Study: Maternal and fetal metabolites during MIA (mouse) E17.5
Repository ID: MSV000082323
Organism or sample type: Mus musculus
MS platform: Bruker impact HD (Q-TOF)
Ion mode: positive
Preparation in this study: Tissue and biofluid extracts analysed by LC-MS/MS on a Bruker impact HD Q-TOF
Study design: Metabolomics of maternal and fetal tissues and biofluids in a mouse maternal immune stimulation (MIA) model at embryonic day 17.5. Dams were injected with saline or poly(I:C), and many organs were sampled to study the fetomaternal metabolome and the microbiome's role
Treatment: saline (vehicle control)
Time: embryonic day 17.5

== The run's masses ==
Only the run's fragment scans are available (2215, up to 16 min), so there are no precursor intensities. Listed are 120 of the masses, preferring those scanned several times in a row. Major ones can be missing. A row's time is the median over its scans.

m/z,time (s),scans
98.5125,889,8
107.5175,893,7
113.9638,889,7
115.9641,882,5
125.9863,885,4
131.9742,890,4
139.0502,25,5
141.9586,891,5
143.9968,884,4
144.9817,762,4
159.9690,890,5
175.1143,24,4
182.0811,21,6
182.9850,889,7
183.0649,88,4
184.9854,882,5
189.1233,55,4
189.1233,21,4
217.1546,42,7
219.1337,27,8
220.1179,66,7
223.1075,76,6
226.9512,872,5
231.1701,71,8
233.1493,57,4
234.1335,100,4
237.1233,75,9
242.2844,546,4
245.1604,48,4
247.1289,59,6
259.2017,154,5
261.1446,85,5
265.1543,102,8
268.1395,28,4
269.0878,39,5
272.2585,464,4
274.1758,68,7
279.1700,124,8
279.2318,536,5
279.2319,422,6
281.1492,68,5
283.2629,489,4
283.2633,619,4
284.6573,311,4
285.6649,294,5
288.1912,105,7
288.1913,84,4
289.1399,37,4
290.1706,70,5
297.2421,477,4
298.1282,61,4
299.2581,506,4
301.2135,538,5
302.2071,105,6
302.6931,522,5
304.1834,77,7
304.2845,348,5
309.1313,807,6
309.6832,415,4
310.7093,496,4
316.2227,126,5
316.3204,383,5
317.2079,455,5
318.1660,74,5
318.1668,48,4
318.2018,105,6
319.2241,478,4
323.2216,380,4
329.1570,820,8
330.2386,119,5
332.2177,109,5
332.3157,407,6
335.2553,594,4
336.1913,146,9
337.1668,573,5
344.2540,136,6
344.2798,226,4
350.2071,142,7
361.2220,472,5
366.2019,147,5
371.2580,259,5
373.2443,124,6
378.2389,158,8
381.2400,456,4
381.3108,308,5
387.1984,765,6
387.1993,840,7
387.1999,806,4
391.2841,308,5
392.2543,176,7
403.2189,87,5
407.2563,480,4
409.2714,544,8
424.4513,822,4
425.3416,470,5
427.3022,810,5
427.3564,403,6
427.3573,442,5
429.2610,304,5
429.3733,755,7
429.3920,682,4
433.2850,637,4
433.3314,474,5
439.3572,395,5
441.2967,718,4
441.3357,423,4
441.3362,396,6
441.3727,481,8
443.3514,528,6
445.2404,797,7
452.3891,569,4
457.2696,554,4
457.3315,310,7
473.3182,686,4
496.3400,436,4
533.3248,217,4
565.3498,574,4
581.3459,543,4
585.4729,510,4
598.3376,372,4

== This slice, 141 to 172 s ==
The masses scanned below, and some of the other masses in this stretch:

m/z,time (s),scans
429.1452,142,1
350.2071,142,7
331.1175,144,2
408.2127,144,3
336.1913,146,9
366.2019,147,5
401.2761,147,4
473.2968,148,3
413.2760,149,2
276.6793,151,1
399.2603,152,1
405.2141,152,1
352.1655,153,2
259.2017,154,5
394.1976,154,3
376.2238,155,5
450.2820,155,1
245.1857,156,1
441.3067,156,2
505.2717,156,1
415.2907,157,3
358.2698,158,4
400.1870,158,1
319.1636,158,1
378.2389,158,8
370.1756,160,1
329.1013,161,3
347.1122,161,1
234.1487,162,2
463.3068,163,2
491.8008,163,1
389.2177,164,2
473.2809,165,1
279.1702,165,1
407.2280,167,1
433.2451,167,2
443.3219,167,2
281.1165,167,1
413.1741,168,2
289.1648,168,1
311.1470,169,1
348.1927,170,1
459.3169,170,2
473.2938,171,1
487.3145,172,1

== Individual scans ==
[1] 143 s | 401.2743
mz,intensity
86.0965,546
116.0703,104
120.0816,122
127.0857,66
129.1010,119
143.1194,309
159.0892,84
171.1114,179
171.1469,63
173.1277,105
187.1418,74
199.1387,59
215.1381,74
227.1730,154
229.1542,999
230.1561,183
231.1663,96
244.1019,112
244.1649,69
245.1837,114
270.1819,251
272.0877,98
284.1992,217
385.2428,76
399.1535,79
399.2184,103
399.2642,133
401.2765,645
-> Small ions: 116.0703 C5H10NO2+, 86.0965 C5H12N+. Commonly read as 86.0965 (leucine or isoleucine immonium), though other structures fit. No confident formula. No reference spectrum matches.

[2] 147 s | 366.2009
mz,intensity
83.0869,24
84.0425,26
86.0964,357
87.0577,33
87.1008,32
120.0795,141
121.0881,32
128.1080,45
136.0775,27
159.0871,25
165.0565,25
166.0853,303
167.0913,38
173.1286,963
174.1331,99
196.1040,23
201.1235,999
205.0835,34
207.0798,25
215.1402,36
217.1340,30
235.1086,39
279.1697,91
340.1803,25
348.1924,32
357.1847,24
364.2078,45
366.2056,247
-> Likely formula C18H27N3O5 ([M+H]+, ion C18H28N3O5+).
Fragment ions:
86.0964 C5H12N+
166.0853 C9H12NO2+
173.1286 C8H17N2O2+
201.1235 C9H17N2O3+
279.1697 C15H23N2O3+ (C3H5NO2 lost)
366.2056 precursor
Candidates for C18H27N3O5 [M+H]+, with the chance of each:
0.08 Ser-Leu-Phe, CC(C)CC(NC(=O)C(N)CO)C(=O)NC(Cc1ccccc1)C(=O)O
0.05 Ser-Ile-Phe, CCC(C)C(NC(=O)C(N)CO)C(=O)NC(Cc1ccccc1)C(=O)O
0.87 something else

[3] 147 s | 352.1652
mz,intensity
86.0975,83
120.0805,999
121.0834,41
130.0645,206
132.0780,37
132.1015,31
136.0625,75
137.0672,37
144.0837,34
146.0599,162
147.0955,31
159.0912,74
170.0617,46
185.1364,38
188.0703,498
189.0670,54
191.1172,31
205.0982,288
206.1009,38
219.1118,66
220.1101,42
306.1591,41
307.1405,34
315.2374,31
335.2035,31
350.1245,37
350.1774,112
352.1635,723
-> Tentative: H-phe-trp-oh (C20H21N3O3, [M+H]+), NC(Cc1ccccc1)C(=O)NC(Cc1c[nH]c2ccccc12)C(=O)O, or a close isomer.
Fragment ions:
120.0805 C8H10N+
130.0645 C9H8N+
132.1015 C6H14NO2+
146.0599 C9H8NO+
159.0912 C10H11N2+
188.0703 C11H10NO2+
191.1172 C11H15N2O+
306.1591 C19H20N3O+ (CH2O2 lost)
352.1635 precursor

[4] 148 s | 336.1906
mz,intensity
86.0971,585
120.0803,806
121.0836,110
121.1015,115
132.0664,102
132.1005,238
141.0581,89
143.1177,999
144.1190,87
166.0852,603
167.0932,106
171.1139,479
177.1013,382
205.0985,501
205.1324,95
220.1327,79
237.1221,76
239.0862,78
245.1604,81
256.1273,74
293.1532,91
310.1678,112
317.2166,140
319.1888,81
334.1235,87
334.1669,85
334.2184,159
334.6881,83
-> Likely formula C17H25N3O4 ([M+H]+, ion C17H26N3O4+). This scan alone may not settle the call.
Fragment ions:
86.0971 C5H12N+
120.0803 C8H10N+
121.1015 C9H13+
132.0664 C5H10NO3+
143.1177 C7H15N2O+
166.0852 C9H12NO2+
167.0932 C9H13NO2+•
177.1013 C10H13N2O+
220.1327 C13H18NO2+
Candidates for C17H25N3O4 [M+H]+, with the chance of each:
0.14 Gly-Leu-Phe, CC(C)CC(NC(=O)CN)C(=O)NC(Cc1ccccc1)C(=O)O
0.11 Leu-Gly-Phe, CC(C)CC(N)C(=O)NCC(=O)NC(Cc1ccccc1)C(=O)O
0.05 Phe-Gly-Leu, CC(C)CC(NC(=O)CNC(=O)C(N)Cc1ccccc1)C(=O)O
0.03 Ile-Gly-Phe, CCC(C)C(N)C(=O)NCC(=O)NC(Cc1ccccc1)C(=O)O
0.03 Gly-Ile-Phe, CCC(C)C(NC(=O)CN)C(=O)NC(Cc1ccccc1)C(=O)O
0.64 something else

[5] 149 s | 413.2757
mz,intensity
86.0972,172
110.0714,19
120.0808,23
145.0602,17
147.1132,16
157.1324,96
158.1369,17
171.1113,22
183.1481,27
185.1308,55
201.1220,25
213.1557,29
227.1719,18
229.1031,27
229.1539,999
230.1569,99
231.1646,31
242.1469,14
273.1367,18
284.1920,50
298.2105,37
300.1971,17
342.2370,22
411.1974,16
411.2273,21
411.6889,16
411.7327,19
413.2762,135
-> Likely formula C20H36N4O5 ([M+H]+, ion C20H37N4O5+). This scan alone may not settle the call.
Fragment ions:
86.0972 C5H12N+
229.1539 C11H21N2O3+
413.2762 precursor

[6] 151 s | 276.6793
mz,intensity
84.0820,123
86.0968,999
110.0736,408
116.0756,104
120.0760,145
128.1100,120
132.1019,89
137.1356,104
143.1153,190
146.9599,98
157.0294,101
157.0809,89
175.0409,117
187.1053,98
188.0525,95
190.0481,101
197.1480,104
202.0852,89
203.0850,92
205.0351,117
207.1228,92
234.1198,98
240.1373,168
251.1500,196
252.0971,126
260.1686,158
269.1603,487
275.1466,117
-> No confident formula. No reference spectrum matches.

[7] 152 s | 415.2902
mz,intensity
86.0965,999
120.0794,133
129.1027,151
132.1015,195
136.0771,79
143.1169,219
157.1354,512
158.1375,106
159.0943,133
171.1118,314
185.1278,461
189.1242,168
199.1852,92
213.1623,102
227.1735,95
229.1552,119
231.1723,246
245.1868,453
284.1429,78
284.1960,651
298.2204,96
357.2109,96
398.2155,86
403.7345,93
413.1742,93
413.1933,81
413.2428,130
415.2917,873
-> Likely formula C20H38N4O5 ([M+H]+, ion C20H39N4O5+). This scan alone may not settle the call.
Fragment ions:
86.0965 C5H12N+
129.1027 C6H13N2O+
132.1015 C6H14NO2+
143.1169 C7H15N2O+
171.1118 C8H15N2O2+
185.1278 C9H17N2O2+
189.1242 C8H17N2O3+
229.1552 C11H21N2O3+
245.1868 C12H25N2O3+
284.1960 C14H26N3O3+
415.2917 precursor

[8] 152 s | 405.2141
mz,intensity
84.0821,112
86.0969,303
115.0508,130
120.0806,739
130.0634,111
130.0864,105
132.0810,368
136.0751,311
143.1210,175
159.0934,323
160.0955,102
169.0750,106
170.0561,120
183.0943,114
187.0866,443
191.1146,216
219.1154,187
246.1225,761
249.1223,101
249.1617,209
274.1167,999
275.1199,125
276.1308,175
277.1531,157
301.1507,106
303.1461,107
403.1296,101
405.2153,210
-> Ion formula C20H29N4O5+; adduct and structure open.

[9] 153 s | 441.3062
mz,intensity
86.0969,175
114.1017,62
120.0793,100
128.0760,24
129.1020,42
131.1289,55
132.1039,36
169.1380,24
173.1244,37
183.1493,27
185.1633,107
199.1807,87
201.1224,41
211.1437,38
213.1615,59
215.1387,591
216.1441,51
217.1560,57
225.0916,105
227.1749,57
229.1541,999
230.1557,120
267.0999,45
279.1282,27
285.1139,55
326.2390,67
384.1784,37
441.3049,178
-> Likely formula C22H40N4O5 ([M+H]+, ion C22H41N4O5+).
Fragment ions:
86.0969 C5H12N+
114.1017 C5H12N3+
129.1020 C6H13N2O+
131.1289 C5H15N4+
199.1807 C11H23N2O+
201.1224 C9H17N2O3+
215.1387 C10H19N2O3+
225.0916 C15H13O2+
227.1749 C12H23N2O2+
229.1541 C11H21N2O3+
441.3049 precursor

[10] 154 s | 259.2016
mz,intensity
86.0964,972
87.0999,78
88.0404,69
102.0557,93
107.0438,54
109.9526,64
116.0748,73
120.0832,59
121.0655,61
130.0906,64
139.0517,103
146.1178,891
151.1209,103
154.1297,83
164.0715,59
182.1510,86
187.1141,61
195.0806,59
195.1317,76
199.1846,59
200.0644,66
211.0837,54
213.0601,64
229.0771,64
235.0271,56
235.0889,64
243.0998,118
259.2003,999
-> Likely formula C13H26N2O3 ([M+H]+, ion C13H27N2O3+).
Fragment ions:
86.0964 C5H12N+
102.0557 C4H8NO2+
121.0655 C8H9O+
146.1178 C7H16NO2+
259.2003 precursor
Candidates for C13H26N2O3 [M+H]+, with the chance of each:
0.19 Leu-leu-ome, COC(=O)C(CC(C)C)NC(=O)C(N)CC(C)C
0.06 methyl 2-(3-isopentylureido)-3-methylpentanoate, CCC(C)C(NC(=O)NCCC(C)C)C(=O)OC
0.75 something else

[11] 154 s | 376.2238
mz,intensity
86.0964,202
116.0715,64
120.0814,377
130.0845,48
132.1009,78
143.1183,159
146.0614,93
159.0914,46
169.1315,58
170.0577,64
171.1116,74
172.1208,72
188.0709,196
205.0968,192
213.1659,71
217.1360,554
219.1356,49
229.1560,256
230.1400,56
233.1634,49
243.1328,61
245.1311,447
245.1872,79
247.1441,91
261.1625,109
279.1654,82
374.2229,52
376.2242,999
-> Small ions: 159.0914 C10H11N2+, 143.1183 C7H15N2O+, 86.0964 C5H12N+. Commonly read as 86.0964 (leucine or isoleucine immonium), though other structures fit. No confident formula. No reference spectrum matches.

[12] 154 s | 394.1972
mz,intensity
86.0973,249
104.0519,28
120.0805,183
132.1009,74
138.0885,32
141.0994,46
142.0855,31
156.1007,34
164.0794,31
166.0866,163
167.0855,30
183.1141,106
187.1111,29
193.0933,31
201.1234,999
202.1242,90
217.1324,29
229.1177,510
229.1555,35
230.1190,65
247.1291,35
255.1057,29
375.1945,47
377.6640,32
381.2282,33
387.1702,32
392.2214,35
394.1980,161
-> Likely formula C19H27N3O6 ([M+H]+, ion C19H28N3O6+). This scan alone may not settle the call.
Fragment ions:
86.0973 C5H12N+
120.0805 C8H10N+
132.1009 C6H14NO2+
166.0866 C9H12NO2+
201.1234 C9H17N2O3+
229.1177 C10H17N2O4+
394.1980 precursor
Candidates for C19H27N3O6 [M+H]+, with the chance of each:
0.12 Asp-Leu-Phe, CC(C)CC(NC(=O)C(N)CC(=O)O)C(=O)NC(Cc1ccccc1)C(=O)O
0.11 Asp-Ile-Phe, CCC(C)C(NC(=O)C(N)CC(=O)O)C(=O)NC(Cc1ccccc1)C(=O)O
0.07 Leu-Asp-Phe, CC(C)CC(N)C(=O)NC(CC(=O)O)C(=O)NC(Cc1ccccc1)C(=O)O
0.07 Glu-Val-Phe, CC(C)C(NC(=O)C(N)CCC(=O)O)C(=O)NC(Cc1ccccc1)C(=O)O
0.63 something else

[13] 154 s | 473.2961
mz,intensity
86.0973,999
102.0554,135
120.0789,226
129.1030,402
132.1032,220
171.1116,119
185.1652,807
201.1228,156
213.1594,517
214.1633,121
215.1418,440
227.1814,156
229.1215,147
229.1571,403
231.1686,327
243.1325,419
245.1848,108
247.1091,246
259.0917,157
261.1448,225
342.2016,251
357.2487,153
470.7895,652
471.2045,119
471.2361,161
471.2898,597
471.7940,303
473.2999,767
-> Small ions: 102.0554 C4H8NO2+. No confident formula. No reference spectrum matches.

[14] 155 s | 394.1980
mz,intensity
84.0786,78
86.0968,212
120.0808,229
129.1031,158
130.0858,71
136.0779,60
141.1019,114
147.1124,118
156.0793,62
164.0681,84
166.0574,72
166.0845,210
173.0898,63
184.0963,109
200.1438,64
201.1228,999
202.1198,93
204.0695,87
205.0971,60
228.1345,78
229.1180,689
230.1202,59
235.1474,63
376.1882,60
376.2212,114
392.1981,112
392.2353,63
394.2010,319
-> Likely formula C19H27N3O6 ([M+H]+, ion C19H28N3O6+). This scan alone may not settle the call.
Fragment ions:
86.0968 C5H12N+
120.0808 C8H10N+
129.1031 C6H13N2O+
130.0858 C6H12NO2+
141.1019 C7H13N2O+
147.1124 C6H15N2O2+
184.0963 C9H14NO3+
200.1438 C14H18N+
201.1228 C9H17N2O3+
205.0971 C11H13N2O2+
228.1345 C10H18N3O3+
229.1180 C10H17N2O4+
235.1474 C18H19+
Candidates for C19H27N3O6 [M+H]+, with the chance of each:
0.12 Asp-Leu-Phe, CC(C)CC(NC(=O)C(N)CC(=O)O)C(=O)NC(Cc1ccccc1)C(=O)O
0.11 Asp-Ile-Phe, CCC(C)C(NC(=O)C(N)CC(=O)O)C(=O)NC(Cc1ccccc1)C(=O)O
0.07 Leu-Asp-Phe, CC(C)CC(N)C(=O)NC(CC(=O)O)C(=O)NC(Cc1ccccc1)C(=O)O
0.07 Glu-Val-Phe, CC(C)C(NC(=O)C(N)CCC(=O)O)C(=O)NC(Cc1ccccc1)C(=O)O
0.63 something else

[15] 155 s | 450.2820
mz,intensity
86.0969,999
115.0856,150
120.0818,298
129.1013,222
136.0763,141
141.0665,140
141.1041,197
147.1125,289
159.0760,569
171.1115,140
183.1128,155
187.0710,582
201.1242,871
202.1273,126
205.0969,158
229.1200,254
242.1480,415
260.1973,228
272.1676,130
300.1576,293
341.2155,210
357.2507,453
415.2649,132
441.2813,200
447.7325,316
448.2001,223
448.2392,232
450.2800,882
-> Small ions: 159.0760 C6H11N2O3+, 147.1125 C6H15N2O2+, 86.0969 C5H12N+. Commonly read as 86.0969 (leucine or isoleucine immonium), though other structures fit. No confident formula. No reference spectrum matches.

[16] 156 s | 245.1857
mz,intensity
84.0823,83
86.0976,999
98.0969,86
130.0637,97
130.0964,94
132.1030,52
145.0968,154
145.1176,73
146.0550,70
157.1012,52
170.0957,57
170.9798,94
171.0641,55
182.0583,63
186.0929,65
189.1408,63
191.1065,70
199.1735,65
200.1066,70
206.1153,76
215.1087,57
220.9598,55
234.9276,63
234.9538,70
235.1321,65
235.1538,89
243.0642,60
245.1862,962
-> Tentative composition C12H25N2O3+.

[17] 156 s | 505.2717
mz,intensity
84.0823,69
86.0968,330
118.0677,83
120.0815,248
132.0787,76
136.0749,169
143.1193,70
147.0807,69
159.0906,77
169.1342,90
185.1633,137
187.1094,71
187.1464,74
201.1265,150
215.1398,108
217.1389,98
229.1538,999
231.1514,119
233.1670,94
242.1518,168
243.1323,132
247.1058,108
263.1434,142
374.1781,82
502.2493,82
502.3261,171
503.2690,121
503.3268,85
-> Small ions: 86.0968 C5H12N+. Commonly read as 86.0968 (leucine or isoleucine immonium), though other structures fit. No confident formula. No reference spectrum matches.

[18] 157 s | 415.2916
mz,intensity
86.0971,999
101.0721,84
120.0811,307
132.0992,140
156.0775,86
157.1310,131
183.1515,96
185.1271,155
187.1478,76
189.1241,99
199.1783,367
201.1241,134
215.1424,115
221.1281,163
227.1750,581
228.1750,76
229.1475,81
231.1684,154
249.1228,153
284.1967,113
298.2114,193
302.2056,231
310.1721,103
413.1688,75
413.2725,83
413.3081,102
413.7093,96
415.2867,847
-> Small ions: 120.0811 C8H10N+. Commonly read as 120.0811 (phenylalanine immonium), though other structures fit. No confident formula. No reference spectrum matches.

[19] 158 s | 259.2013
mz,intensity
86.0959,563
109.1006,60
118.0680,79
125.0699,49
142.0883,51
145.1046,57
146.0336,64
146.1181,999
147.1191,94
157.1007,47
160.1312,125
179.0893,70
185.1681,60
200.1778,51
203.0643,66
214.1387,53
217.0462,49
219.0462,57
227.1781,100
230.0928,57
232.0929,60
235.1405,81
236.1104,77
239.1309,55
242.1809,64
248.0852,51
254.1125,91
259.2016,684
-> Likely formula C13H26N2O3 ([M+H]+, ion C13H27N2O3+).
Fragment ions:
86.0959 C5H12N+
109.1006 C8H13+
125.0699 C6H9N2O+
146.1181 C7H16NO2+
259.2016 precursor
Candidates for C13H26N2O3 [M+H]+, with the chance of each:
0.06 Leu-leu-ome, COC(=O)C(CC(C)C)NC(=O)C(N)CC(C)C
0.04 CCC(C)C(NC(=O)C(N)CC(C)C)C(=O)OC (in silico)
0.90 something else

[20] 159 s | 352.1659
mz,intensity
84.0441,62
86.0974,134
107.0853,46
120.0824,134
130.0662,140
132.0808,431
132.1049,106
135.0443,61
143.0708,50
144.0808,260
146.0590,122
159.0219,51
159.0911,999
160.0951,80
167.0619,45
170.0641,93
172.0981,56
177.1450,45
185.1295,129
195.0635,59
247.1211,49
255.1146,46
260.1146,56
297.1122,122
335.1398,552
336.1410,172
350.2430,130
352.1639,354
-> Likely H-phe-trp-oh, NC(Cc1ccccc1)C(=O)NC(Cc1c[nH]c2ccccc12)C(=O)O or a close isomer (C20H21N3O3, [M+H]+). This scan alone may not settle the call.
Fragment ions:
84.0441 C4H6NO+
107.0853 C8H11+
132.0808 C9H10N+
135.0443 C8H7O2+
143.0708 C7H11O3+
144.0808 C10H10N+
146.0590 C9H8NO+
159.0911 C10H11N2+
335.1398 C20H19N2O3+ (NH3 lost)
352.1639 precursor

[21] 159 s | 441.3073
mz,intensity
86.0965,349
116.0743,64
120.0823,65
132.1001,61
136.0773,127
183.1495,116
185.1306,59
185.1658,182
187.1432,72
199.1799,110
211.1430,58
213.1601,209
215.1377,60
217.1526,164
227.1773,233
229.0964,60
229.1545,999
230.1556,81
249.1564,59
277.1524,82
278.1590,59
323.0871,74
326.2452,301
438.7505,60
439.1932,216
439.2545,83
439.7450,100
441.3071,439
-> Likely formula C22H40N4O5 ([M+H]+, ion C22H41N4O5+). This scan alone may not settle the call.
Fragment ions:
86.0965 C5H12N+
183.1495 C10H19N2O+
187.1432 C9H19N2O2+
199.1799 C11H23N2O+
211.1430 C11H19N2O2+
213.1601 C11H21N2O2+
229.0964 C13H13N2O2+
229.1545 C11H21N2O3+
249.1564 C9H21N4O4+
441.3071 precursor

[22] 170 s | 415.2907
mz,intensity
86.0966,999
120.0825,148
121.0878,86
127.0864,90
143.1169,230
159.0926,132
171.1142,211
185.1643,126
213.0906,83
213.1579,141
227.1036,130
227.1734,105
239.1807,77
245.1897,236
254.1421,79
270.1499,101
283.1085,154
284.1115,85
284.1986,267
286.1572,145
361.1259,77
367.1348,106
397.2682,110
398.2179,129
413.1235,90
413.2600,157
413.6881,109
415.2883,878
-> Small ions: 127.0864 C6H11N2O+, 86.0966 C5H12N+. Commonly read as 86.0966 (leucine or isoleucine immonium), though other structures fit. No confident formula. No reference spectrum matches.

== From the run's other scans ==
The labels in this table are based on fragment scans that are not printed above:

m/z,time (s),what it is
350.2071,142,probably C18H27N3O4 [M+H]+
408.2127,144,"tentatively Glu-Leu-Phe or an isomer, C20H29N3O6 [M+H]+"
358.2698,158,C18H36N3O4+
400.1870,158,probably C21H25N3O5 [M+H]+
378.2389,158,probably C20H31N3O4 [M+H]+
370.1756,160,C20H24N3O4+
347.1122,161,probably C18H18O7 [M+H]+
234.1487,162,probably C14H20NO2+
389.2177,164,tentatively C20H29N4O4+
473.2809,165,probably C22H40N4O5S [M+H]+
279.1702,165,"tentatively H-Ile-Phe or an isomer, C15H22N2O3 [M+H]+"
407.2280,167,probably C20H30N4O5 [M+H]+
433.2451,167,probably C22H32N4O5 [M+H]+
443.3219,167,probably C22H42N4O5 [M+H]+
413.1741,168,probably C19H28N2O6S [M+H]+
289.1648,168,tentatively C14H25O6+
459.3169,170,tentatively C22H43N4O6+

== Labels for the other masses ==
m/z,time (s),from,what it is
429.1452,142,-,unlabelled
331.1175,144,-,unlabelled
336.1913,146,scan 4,probably C17H25N3O4 [M+H]+
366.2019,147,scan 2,probably C18H27N3O5 [M+H]+
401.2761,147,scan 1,unlabelled
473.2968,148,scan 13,unlabelled
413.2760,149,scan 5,probably C20H36N4O5 [M+H]+
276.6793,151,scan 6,unlabelled
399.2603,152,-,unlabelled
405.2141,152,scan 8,probably C20H29N4O5+
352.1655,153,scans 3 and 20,"likely H-phe-trp-oh or an isomer, C20H21N3O3 [M+H]+"
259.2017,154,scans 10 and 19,probably C13H26N2O3 [M+H]+
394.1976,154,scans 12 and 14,probably C19H27N3O6 [M+H]+
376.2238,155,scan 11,unlabelled
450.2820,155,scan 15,unlabelled
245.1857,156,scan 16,tentatively C12H25N2O3+
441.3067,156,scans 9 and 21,probably C22H40N4O5 [M+H]+
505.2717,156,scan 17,unlabelled
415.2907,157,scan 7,probably C20H38N4O5 [M+H]+
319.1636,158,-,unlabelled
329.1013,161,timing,probably [M+H-H2O]+ of the molecule that gives 347.1122 (C18H18O7)
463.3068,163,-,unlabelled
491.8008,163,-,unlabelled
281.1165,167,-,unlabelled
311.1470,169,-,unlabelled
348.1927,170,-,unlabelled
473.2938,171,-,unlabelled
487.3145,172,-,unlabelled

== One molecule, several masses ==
- At 161 s, 2 masses probably come from one molecule, C18H18O7: 347.1122 [M+H]+ and 329.1013 [M+H-H2O]+.